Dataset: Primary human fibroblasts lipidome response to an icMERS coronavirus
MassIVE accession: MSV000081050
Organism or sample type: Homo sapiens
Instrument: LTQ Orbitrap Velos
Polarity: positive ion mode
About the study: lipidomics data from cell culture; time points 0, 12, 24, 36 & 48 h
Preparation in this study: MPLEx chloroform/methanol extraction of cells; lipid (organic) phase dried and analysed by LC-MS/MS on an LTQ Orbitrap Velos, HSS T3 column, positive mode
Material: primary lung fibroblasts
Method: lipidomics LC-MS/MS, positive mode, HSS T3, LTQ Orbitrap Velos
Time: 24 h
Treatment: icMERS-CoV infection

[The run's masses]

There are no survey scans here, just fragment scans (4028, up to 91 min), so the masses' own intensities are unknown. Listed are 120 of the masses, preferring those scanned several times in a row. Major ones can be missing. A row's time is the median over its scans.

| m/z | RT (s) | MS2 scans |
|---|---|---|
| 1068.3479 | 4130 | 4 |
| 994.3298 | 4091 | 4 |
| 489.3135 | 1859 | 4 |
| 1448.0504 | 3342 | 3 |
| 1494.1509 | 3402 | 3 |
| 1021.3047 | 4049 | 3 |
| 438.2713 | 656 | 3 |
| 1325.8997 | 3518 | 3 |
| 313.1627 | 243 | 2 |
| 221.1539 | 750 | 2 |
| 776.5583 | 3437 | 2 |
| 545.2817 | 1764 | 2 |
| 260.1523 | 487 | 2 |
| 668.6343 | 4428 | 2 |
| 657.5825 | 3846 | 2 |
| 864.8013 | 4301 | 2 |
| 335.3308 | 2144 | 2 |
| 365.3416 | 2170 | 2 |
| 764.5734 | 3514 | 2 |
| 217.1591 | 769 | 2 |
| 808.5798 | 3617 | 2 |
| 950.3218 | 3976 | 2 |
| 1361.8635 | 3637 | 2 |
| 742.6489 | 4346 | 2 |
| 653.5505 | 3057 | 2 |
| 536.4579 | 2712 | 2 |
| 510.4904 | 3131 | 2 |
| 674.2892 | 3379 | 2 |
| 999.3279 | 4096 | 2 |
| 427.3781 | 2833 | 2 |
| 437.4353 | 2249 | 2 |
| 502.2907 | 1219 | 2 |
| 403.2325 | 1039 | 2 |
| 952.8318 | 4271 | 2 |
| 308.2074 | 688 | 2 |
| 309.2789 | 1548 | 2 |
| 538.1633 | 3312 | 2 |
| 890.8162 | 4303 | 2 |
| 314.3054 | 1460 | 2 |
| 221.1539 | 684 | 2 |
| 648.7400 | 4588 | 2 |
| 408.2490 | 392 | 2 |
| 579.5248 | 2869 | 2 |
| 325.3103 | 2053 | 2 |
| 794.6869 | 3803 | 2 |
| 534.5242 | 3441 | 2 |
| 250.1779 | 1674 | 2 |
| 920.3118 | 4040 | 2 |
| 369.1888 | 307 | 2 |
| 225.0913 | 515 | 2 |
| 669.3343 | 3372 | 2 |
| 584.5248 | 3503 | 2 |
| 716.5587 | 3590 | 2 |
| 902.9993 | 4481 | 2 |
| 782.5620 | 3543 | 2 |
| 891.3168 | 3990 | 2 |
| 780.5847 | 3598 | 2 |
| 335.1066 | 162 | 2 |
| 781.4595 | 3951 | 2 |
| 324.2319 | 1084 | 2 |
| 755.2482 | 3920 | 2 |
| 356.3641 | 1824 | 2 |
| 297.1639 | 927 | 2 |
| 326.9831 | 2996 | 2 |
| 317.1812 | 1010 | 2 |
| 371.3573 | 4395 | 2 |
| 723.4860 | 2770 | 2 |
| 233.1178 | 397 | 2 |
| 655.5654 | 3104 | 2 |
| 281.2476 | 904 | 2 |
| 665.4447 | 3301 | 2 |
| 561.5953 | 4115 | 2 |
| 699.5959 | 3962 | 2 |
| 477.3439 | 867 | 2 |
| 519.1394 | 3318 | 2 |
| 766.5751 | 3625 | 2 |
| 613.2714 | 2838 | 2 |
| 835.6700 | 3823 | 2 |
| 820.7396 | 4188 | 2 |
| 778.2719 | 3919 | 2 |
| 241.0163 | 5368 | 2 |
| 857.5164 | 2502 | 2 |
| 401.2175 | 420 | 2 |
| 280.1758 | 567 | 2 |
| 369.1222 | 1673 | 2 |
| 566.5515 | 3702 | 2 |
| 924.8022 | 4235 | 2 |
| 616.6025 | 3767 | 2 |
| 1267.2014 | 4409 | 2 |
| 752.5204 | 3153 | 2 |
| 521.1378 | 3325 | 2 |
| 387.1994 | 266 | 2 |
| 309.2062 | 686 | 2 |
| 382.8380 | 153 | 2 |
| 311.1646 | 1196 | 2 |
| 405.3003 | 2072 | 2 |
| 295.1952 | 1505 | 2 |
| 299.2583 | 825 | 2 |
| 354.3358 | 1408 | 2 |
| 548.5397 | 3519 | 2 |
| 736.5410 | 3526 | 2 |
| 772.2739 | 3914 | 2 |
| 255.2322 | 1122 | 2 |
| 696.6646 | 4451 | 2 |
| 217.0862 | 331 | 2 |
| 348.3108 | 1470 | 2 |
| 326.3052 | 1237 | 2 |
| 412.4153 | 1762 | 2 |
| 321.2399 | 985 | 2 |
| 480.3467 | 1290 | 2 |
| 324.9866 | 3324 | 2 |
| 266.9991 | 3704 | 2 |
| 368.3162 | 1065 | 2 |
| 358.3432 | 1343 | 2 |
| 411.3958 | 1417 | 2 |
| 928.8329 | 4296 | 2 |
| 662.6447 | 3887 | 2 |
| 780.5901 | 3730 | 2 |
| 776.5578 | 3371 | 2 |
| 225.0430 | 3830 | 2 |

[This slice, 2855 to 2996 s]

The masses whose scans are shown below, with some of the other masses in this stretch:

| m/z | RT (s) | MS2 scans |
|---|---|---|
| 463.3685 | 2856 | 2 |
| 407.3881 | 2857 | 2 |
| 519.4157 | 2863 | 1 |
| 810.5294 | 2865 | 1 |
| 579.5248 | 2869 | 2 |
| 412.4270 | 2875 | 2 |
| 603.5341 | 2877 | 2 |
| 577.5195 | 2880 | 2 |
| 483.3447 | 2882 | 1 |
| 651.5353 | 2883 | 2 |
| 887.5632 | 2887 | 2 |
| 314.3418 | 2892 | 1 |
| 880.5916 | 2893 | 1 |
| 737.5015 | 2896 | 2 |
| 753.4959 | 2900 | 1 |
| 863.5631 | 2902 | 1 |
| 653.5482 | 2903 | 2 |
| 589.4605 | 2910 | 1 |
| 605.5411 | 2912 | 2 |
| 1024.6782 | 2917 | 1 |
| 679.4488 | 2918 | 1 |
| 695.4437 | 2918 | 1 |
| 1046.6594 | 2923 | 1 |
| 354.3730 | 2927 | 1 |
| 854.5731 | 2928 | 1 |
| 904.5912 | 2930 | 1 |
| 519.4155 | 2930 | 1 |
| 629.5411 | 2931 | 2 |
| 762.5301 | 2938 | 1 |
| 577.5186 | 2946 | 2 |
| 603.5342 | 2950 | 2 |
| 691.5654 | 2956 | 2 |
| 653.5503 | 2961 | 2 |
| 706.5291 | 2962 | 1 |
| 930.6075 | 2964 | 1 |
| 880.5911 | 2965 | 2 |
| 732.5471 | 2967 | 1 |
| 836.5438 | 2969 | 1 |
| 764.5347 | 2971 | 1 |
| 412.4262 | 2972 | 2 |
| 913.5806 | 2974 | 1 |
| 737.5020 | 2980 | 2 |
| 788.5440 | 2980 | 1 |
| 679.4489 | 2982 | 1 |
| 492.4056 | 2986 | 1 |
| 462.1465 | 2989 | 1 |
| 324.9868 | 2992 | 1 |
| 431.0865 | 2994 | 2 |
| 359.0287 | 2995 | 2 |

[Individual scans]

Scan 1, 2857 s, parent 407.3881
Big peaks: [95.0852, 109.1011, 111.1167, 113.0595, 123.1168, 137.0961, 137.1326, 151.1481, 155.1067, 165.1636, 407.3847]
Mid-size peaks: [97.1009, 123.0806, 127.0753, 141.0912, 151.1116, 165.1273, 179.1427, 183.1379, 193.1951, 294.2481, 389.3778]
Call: The ion is C27H51O2+.
Peak formulas, by exact mass:
  95.0852 = C7H11+
  97.1009 = C7H13+
  109.1011 = C8H13+
  111.1167 = C8H15+
  113.0595 = C6H9O2+
  123.0806 = C8H11O+
  123.1168 = C9H15+
  127.0753 = C7H11O2+
  137.0961 = C9H13O+
  137.1326 = C10H17+
  141.0912 = C8H13O2+
  151.1116 = C10H15O+
  151.1481 = C11H19+
  155.1067 = C9H15O2+
  165.1273 = C11H17O+
  165.1636 = C12H21+
  179.1427 = C12H19O+
  183.1379 = C11H19O2+
  193.1951 = C14H25+
  389.3778 = C27H49O+
  407.3847 = C27H51O2+ precursor

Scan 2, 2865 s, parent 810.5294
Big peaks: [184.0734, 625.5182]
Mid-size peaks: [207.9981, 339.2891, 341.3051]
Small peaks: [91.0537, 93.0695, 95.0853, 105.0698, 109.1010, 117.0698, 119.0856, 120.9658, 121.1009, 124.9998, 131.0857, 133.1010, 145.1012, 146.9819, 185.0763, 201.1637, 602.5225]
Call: Likely formula C44H76NO10P ([M+H]+, ion C44H77NO10P+). Class: Glycerophospholipids.
Peak formulas, by exact mass:
  91.0537 = C7H7+
  95.0853 = C7H11+
  119.0856 = C9H11+
  131.0857 = C10H11+
  133.1010 = C10H13+
  184.0734 = C5H15NO4P+
  339.2891 = C21H39O3+
  341.3051 = C21H41O3+

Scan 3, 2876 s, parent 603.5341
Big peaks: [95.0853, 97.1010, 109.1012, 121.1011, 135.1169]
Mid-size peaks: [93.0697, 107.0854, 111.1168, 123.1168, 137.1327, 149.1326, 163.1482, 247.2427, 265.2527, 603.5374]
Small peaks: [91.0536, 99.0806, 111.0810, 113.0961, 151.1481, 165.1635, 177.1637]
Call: Likely formula C39H72O5 ([M+H-H2O]+, ion C39H71O4+). Class: Glycerolipids.
Peak formulas, by exact mass:
  93.0697 = C7H9+
  95.0853 = C7H11+
  97.1010 = C7H13+
  107.0854 = C8H11+
  109.1012 = C8H13+
  111.0810 = C7H11O+
  111.1168 = C8H15+
  113.0961 = C7H13O+
  121.1011 = C9H13+
  123.1168 = C9H15+
  135.1169 = C10H15+
  137.1327 = C10H17+
  149.1326 = C11H17+
  151.1481 = C11H19+
  163.1482 = C12H19+
  165.1635 = C12H21+
  247.2427 = C18H31+
  265.2527 = C18H33O+
  603.5374 = C39H71O4+ precursor

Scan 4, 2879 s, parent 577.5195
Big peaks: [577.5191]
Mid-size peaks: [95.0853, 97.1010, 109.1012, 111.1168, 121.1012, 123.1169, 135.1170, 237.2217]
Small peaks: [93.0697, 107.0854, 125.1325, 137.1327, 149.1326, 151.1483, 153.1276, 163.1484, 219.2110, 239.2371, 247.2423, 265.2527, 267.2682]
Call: The ion is C37H69O4+. Class: Glycerolipids.
Peak formulas, by exact mass:
  93.0697 = C7H9+
  95.0853 = C7H11+
  97.1010 = C7H13+
  107.0854 = C8H11+
  109.1012 = C8H13+
  111.1168 = C8H15+
  121.1012 = C9H13+
  123.1169 = C9H15+
  125.1325 = C9H17+
  135.1170 = C10H15+
  137.1327 = C10H17+
  149.1326 = C11H17+
  151.1483 = C11H19+
  153.1276 = C10H17O+
  163.1484 = C12H19+
  219.2110 = C16H27+
  237.2217 = C16H29O+
  239.2371 = C16H31O+
  247.2423 = C18H31+
  265.2527 = C18H33O+
  267.2682 = C18H35O+
  577.5191 = C37H69O4+ precursor

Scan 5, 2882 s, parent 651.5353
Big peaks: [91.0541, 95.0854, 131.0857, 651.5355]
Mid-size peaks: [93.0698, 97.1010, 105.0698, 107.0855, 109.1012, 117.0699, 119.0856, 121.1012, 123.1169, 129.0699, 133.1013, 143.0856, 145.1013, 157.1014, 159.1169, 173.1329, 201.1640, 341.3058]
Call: Likely formula C43H72O5 ([M+H-H2O]+, ion C43H71O4+). Class: Glycerolipids.
Peak formulas, by exact mass:
  91.0541 = C7H7+
  93.0698 = C7H9+
  95.0854 = C7H11+
  97.1010 = C7H13+
  105.0698 = C8H9+
  107.0855 = C8H11+
  109.1012 = C8H13+
  117.0699 = C9H9+
  119.0856 = C9H11+
  121.1012 = C9H13+
  123.1169 = C9H15+
  129.0699 = C10H9+
  131.0857 = C10H11+
  133.1013 = C10H13+
  143.0856 = C11H11+
  145.1013 = C11H13+
  157.1014 = C12H13+
  159.1169 = C12H15+
  173.1329 = C13H17+
  201.1640 = C15H21+
  341.3058 = C21H41O3+
  651.5355 = C43H71O4+ precursor

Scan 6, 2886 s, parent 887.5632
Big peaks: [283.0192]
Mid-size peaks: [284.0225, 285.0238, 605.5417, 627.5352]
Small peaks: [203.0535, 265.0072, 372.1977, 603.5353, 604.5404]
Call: Likely formula C45H85O13P ([M+Na]+, ion C45H85NaO13P+). Class: Glycerophospholipids.
Peak formulas, by exact mass:
  283.0192 = C6H13NaO9P+

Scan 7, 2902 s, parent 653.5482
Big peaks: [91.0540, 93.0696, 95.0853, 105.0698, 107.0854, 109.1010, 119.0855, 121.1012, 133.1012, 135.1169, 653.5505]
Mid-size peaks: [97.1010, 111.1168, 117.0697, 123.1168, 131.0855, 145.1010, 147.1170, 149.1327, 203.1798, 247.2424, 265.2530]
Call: The ion is C43H73O4+. Class: Glycerolipids.
Peak formulas, by exact mass:
  91.0540 = C7H7+
  93.0696 = C7H9+
  95.0853 = C7H11+
  97.1010 = C7H13+
  105.0698 = C8H9+
  107.0854 = C8H11+
  109.1010 = C8H13+
  111.1168 = C8H15+
  117.0697 = C9H9+
  119.0855 = C9H11+
  121.1012 = C9H13+
  123.1168 = C9H15+
  131.0855 = C10H11+
  133.1012 = C10H13+
  135.1169 = C10H15+
  145.1010 = C11H13+
  147.1170 = C11H15+
  149.1327 = C11H17+
  203.1798 = C15H23+
  247.2424 = C18H31+
  265.2530 = C18H33O+
  653.5505 = C43H73O4+ precursor

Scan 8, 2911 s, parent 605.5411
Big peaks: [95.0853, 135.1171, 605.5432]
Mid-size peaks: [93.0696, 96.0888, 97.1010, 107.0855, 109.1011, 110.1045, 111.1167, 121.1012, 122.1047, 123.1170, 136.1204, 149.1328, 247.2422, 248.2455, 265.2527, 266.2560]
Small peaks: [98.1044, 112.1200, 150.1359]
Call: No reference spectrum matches. Candidate ion formulas, none certain: C41H69N2O+ 0.11. Small ions: 149.1328 C11H17+, 135.1171 C10H15+, 123.1170 C9H15+, 121.1012 C9H13+, 111.1167 C8H15+, 109.1011 C8H13+, 107.0855 C8H11+, 97.1010 C7H13+, 95.0853 C7H11+, 93.0696 C7H9+.

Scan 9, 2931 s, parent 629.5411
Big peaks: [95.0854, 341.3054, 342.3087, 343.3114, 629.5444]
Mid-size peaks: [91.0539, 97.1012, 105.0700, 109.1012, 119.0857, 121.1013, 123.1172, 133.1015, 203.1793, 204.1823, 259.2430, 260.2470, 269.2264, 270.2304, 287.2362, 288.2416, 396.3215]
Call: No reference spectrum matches. No confident formula. Small ions: 133.1015 C10H13+, 123.1172 C9H15+, 121.1013 C9H13+, 119.0857 C9H11+, 109.1012 C8H13+, 105.0700 C8H9+, 97.1012 C7H13+, 95.0854 C7H11+, 91.0539 C7H7+. Possible markers: 91.0539 (benzyl or tropylium).

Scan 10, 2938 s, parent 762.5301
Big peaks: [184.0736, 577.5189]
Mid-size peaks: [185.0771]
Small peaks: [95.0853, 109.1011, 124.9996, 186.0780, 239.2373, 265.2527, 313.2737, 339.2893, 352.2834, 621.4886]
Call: Fragments are those of a phosphatidylserine. Mass fits PS 34:1, C40H76NO10P, as [M+H]+.
Peak formulas, by exact mass:
  577.5189 = C37H69O4+

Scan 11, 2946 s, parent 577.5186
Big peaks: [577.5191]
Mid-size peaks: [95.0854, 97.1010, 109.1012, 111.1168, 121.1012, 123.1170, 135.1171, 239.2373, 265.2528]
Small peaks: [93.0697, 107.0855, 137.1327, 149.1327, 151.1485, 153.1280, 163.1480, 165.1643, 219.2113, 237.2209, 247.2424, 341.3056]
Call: The ion is C37H69O4+. Class: Glycerolipids.
Peak formulas, by exact mass:
  93.0697 = C7H9+
  95.0854 = C7H11+
  97.1010 = C7H13+
  107.0855 = C8H11+
  109.1012 = C8H13+
  111.1168 = C8H15+
  121.1012 = C9H13+
  123.1170 = C9H15+
  135.1171 = C10H15+
  137.1327 = C10H17+
  149.1327 = C11H17+
  151.1485 = C11H19+
  153.1280 = C10H17O+
  163.1480 = C12H19+
  165.1643 = C12H21+
  219.2113 = C16H27+
  237.2209 = C16H29O+
  239.2373 = C16H31O+
  247.2424 = C18H31+
  265.2528 = C18H33O+
  341.3056 = C21H41O3+
  577.5191 = C37H69O4+ precursor

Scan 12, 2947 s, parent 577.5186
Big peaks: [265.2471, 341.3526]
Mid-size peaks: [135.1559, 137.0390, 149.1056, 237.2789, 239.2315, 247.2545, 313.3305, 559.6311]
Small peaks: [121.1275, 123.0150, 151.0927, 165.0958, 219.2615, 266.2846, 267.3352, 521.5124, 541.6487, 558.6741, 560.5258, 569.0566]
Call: The ion is C37H69O4+. A better scan would help confirm this. Some main peaks are unassigned, so the spectrum may be mixed.

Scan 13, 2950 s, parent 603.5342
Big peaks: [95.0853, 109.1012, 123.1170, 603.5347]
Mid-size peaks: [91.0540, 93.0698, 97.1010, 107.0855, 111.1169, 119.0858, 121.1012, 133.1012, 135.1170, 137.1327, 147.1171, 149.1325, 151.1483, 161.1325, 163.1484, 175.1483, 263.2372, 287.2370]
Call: Likely formula C39H72O5 ([M+H-H2O]+, ion C39H71O4+). Class: Glycerolipids.
Peak formulas, by exact mass:
  91.0540 = C7H7+
  93.0698 = C7H9+
  95.0853 = C7H11+
  97.1010 = C7H13+
  107.0855 = C8H11+
  109.1012 = C8H13+
  111.1169 = C8H15+
  119.0858 = C9H11+
  121.1012 = C9H13+
  123.1170 = C9H15+
  133.1012 = C10H13+
  135.1170 = C10H15+
  137.1327 = C10H17+
  147.1171 = C11H15+
  149.1325 = C11H17+
  151.1483 = C11H19+
  161.1325 = C12H17+
  163.1484 = C12H19+
  175.1483 = C13H19+
  263.2372 = C18H31O+
  287.2370 = C20H31O+
  603.5347 = C39H71O4+ precursor

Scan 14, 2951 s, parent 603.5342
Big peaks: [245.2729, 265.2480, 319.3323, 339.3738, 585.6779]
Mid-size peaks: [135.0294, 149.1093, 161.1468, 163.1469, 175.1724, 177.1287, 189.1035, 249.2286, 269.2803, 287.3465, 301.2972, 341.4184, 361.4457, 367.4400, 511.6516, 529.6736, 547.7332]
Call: Best ion formula, uncertain: C39H71O4+. A better scan would help confirm this. Some main peaks are unassigned, so the spectrum may be mixed.

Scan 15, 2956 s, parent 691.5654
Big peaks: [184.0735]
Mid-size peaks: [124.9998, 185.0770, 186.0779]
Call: A weak lead: PE-Cer 36:1;O2, C38H77N2O6P, [M+H]+. What was isolated is the M+2 isotope of that ion.

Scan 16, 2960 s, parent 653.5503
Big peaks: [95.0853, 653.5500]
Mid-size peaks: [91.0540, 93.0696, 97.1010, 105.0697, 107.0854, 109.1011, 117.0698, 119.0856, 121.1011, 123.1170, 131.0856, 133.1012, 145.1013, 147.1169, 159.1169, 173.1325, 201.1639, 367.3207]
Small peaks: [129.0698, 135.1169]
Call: The ion is C43H73O4+. Class: Glycerolipids.
Peak formulas, by exact mass:
  91.0540 = C7H7+
  93.0696 = C7H9+
  95.0853 = C7H11+
  97.1010 = C7H13+
  105.0697 = C8H9+
  107.0854 = C8H11+
  109.1011 = C8H13+
  117.0698 = C9H9+
  119.0856 = C9H11+
  121.1011 = C9H13+
  123.1170 = C9H15+
  129.0698 = C10H9+
  131.0856 = C10H11+
  133.1012 = C10H13+
  135.1169 = C10H15+
  145.1013 = C11H13+
  147.1169 = C11H15+
  159.1169 = C12H15+
  173.1325 = C13H17+
  201.1639 = C15H21+
  367.3207 = C23H43O3+
  653.5500 = C43H73O4+ precursor

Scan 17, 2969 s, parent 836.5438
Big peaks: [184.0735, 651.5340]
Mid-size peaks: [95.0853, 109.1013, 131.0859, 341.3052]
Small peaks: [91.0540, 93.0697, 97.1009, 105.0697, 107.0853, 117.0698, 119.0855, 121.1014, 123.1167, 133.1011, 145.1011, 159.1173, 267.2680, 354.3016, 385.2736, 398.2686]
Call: Fragments are those of a phosphatidylserine. Mass fits PS 40:6, C46H78NO10P, as [M+H]+.
Peak formulas, by exact mass:
  91.0540 = C7H7+
  93.0697 = C7H9+
  95.0853 = C7H11+
  97.1009 = C7H13+
  105.0697 = C8H9+
  109.1013 = C8H13+
  117.0698 = C9H9+
  119.0855 = C9H11+
  121.1014 = C9H13+
  131.0859 = C10H11+
  133.1011 = C10H13+
  145.1011 = C11H13+
  267.2680 = C18H35O+
  341.3052 = C21H41O3+
  354.3016 = C21H40NO3+
  385.2736 = C25H37O3+

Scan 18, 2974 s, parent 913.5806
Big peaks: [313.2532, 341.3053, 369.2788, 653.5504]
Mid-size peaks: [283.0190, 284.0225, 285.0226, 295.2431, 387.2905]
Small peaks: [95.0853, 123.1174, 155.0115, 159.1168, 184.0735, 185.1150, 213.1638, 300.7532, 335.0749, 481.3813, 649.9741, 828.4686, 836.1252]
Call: Likely formula C49H85O13P ([M+H]+, ion C49H86O13P+). Class: Glycerophospholipids.
Peak formulas, by exact mass:
  95.0853 = C7H11+
  123.1174 = C9H15+
  159.1168 = C12H15+
  213.1638 = C16H21+
  284.0225 = C15H9O4P+•
  285.0226 = C4H14O12P+
  295.2431 = C22H31+
  313.2532 = C22H33O+
  341.3053 = C21H41O3+
  369.2788 = C25H37O2+
  387.2905 = C25H39O3+

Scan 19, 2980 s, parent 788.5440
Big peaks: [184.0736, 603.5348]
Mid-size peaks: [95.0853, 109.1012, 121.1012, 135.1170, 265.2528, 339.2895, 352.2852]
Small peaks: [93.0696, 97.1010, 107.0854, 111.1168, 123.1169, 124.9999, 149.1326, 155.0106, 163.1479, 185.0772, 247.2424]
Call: [M+H]+ of PS 36:2, C42H78NO10P (rule-based lipid annotation).
Peak formulas, by exact mass:
  95.0853 = C7H11+
  97.1010 = C7H13+
  109.1012 = C8H13+
  111.1168 = C8H15+
  121.1012 = C9H13+
  123.1169 = C9H15+
  135.1170 = C10H15+
  149.1326 = C11H17+
  247.2424 = C18H31+
  265.2528 = C18H33O+
  339.2895 = C21H39O3+
  352.2852 = C21H38NO3+
  603.5348 = C39H71O4+

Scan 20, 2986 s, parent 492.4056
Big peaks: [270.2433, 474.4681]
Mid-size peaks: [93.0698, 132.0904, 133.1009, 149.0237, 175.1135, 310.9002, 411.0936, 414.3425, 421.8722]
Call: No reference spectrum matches. No confident formula. Small ions: 133.1009 C10H13+, 93.0698 C7H9+.

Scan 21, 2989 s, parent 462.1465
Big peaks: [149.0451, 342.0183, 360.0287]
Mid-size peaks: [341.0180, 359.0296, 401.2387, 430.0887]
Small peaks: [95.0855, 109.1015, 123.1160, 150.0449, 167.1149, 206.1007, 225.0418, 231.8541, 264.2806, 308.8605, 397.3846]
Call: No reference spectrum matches. No confident formula. Small ions: 109.1015 C8H13+, 95.0855 C7H11+.

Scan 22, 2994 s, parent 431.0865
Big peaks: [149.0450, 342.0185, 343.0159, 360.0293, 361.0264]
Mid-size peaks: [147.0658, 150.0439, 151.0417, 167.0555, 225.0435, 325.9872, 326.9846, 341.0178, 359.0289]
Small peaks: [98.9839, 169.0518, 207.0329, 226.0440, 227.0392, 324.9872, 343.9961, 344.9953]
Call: Likely metal adduct ion.

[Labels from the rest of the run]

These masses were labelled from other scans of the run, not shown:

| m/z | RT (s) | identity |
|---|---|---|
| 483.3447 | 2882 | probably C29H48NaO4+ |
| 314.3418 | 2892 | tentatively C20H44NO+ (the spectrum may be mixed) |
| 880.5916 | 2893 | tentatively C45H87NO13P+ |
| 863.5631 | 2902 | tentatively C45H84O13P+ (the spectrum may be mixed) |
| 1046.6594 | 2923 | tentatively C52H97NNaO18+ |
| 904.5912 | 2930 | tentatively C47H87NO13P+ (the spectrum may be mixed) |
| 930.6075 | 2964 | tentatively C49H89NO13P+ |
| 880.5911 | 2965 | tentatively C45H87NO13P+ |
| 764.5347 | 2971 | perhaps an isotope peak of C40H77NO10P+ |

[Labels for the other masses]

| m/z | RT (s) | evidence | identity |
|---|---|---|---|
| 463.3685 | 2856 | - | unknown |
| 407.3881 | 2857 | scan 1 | C27H51O2+ |
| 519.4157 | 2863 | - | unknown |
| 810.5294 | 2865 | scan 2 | probably C44H76NO10P [M+H]+ |
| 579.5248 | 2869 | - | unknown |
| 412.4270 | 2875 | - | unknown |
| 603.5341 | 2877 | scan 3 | probably C39H72O5 [M+H-H2O]+ |
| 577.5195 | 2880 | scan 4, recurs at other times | C37H69O4+ (perhaps background, or a peak's tail) |
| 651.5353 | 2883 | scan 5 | probably C43H72O5 [M+H-H2O]+ |
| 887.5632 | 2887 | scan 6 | probably C45H85O13P [M+Na]+ |
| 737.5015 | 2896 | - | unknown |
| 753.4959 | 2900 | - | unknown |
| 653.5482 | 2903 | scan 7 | C43H73O4+ |
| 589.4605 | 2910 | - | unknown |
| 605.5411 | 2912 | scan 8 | unknown |
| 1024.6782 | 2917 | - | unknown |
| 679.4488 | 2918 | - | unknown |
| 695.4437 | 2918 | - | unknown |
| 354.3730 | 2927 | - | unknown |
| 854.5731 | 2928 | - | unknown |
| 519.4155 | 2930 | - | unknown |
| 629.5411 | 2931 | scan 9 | unknown |
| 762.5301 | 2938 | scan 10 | PS 34:1, C40H76NO10P [M+H]+ |
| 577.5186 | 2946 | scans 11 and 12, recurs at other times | C37H69O4+ (perhaps background, or a peak's tail) |
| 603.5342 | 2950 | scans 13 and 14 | probably C39H72O5 [M+H-H2O]+ |
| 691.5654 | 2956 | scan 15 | perhaps an isotope peak of C38H78N2O6P+ |
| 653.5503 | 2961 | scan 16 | C43H73O4+ |
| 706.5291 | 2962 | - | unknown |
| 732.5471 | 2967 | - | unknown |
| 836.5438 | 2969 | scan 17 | PS 40:6, C46H78NO10P [M+H]+ |
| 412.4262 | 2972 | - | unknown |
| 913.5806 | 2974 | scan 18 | probably C49H85O13P [M+H]+ |
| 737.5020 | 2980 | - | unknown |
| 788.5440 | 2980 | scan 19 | PS 36:2, C42H78NO10P [M+H]+ |
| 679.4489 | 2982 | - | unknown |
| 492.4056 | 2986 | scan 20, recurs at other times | unknown (perhaps background, or a peak's tail) |
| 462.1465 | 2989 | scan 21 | unknown |
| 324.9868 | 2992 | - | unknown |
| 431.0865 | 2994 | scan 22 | probably a metal adduct ion |
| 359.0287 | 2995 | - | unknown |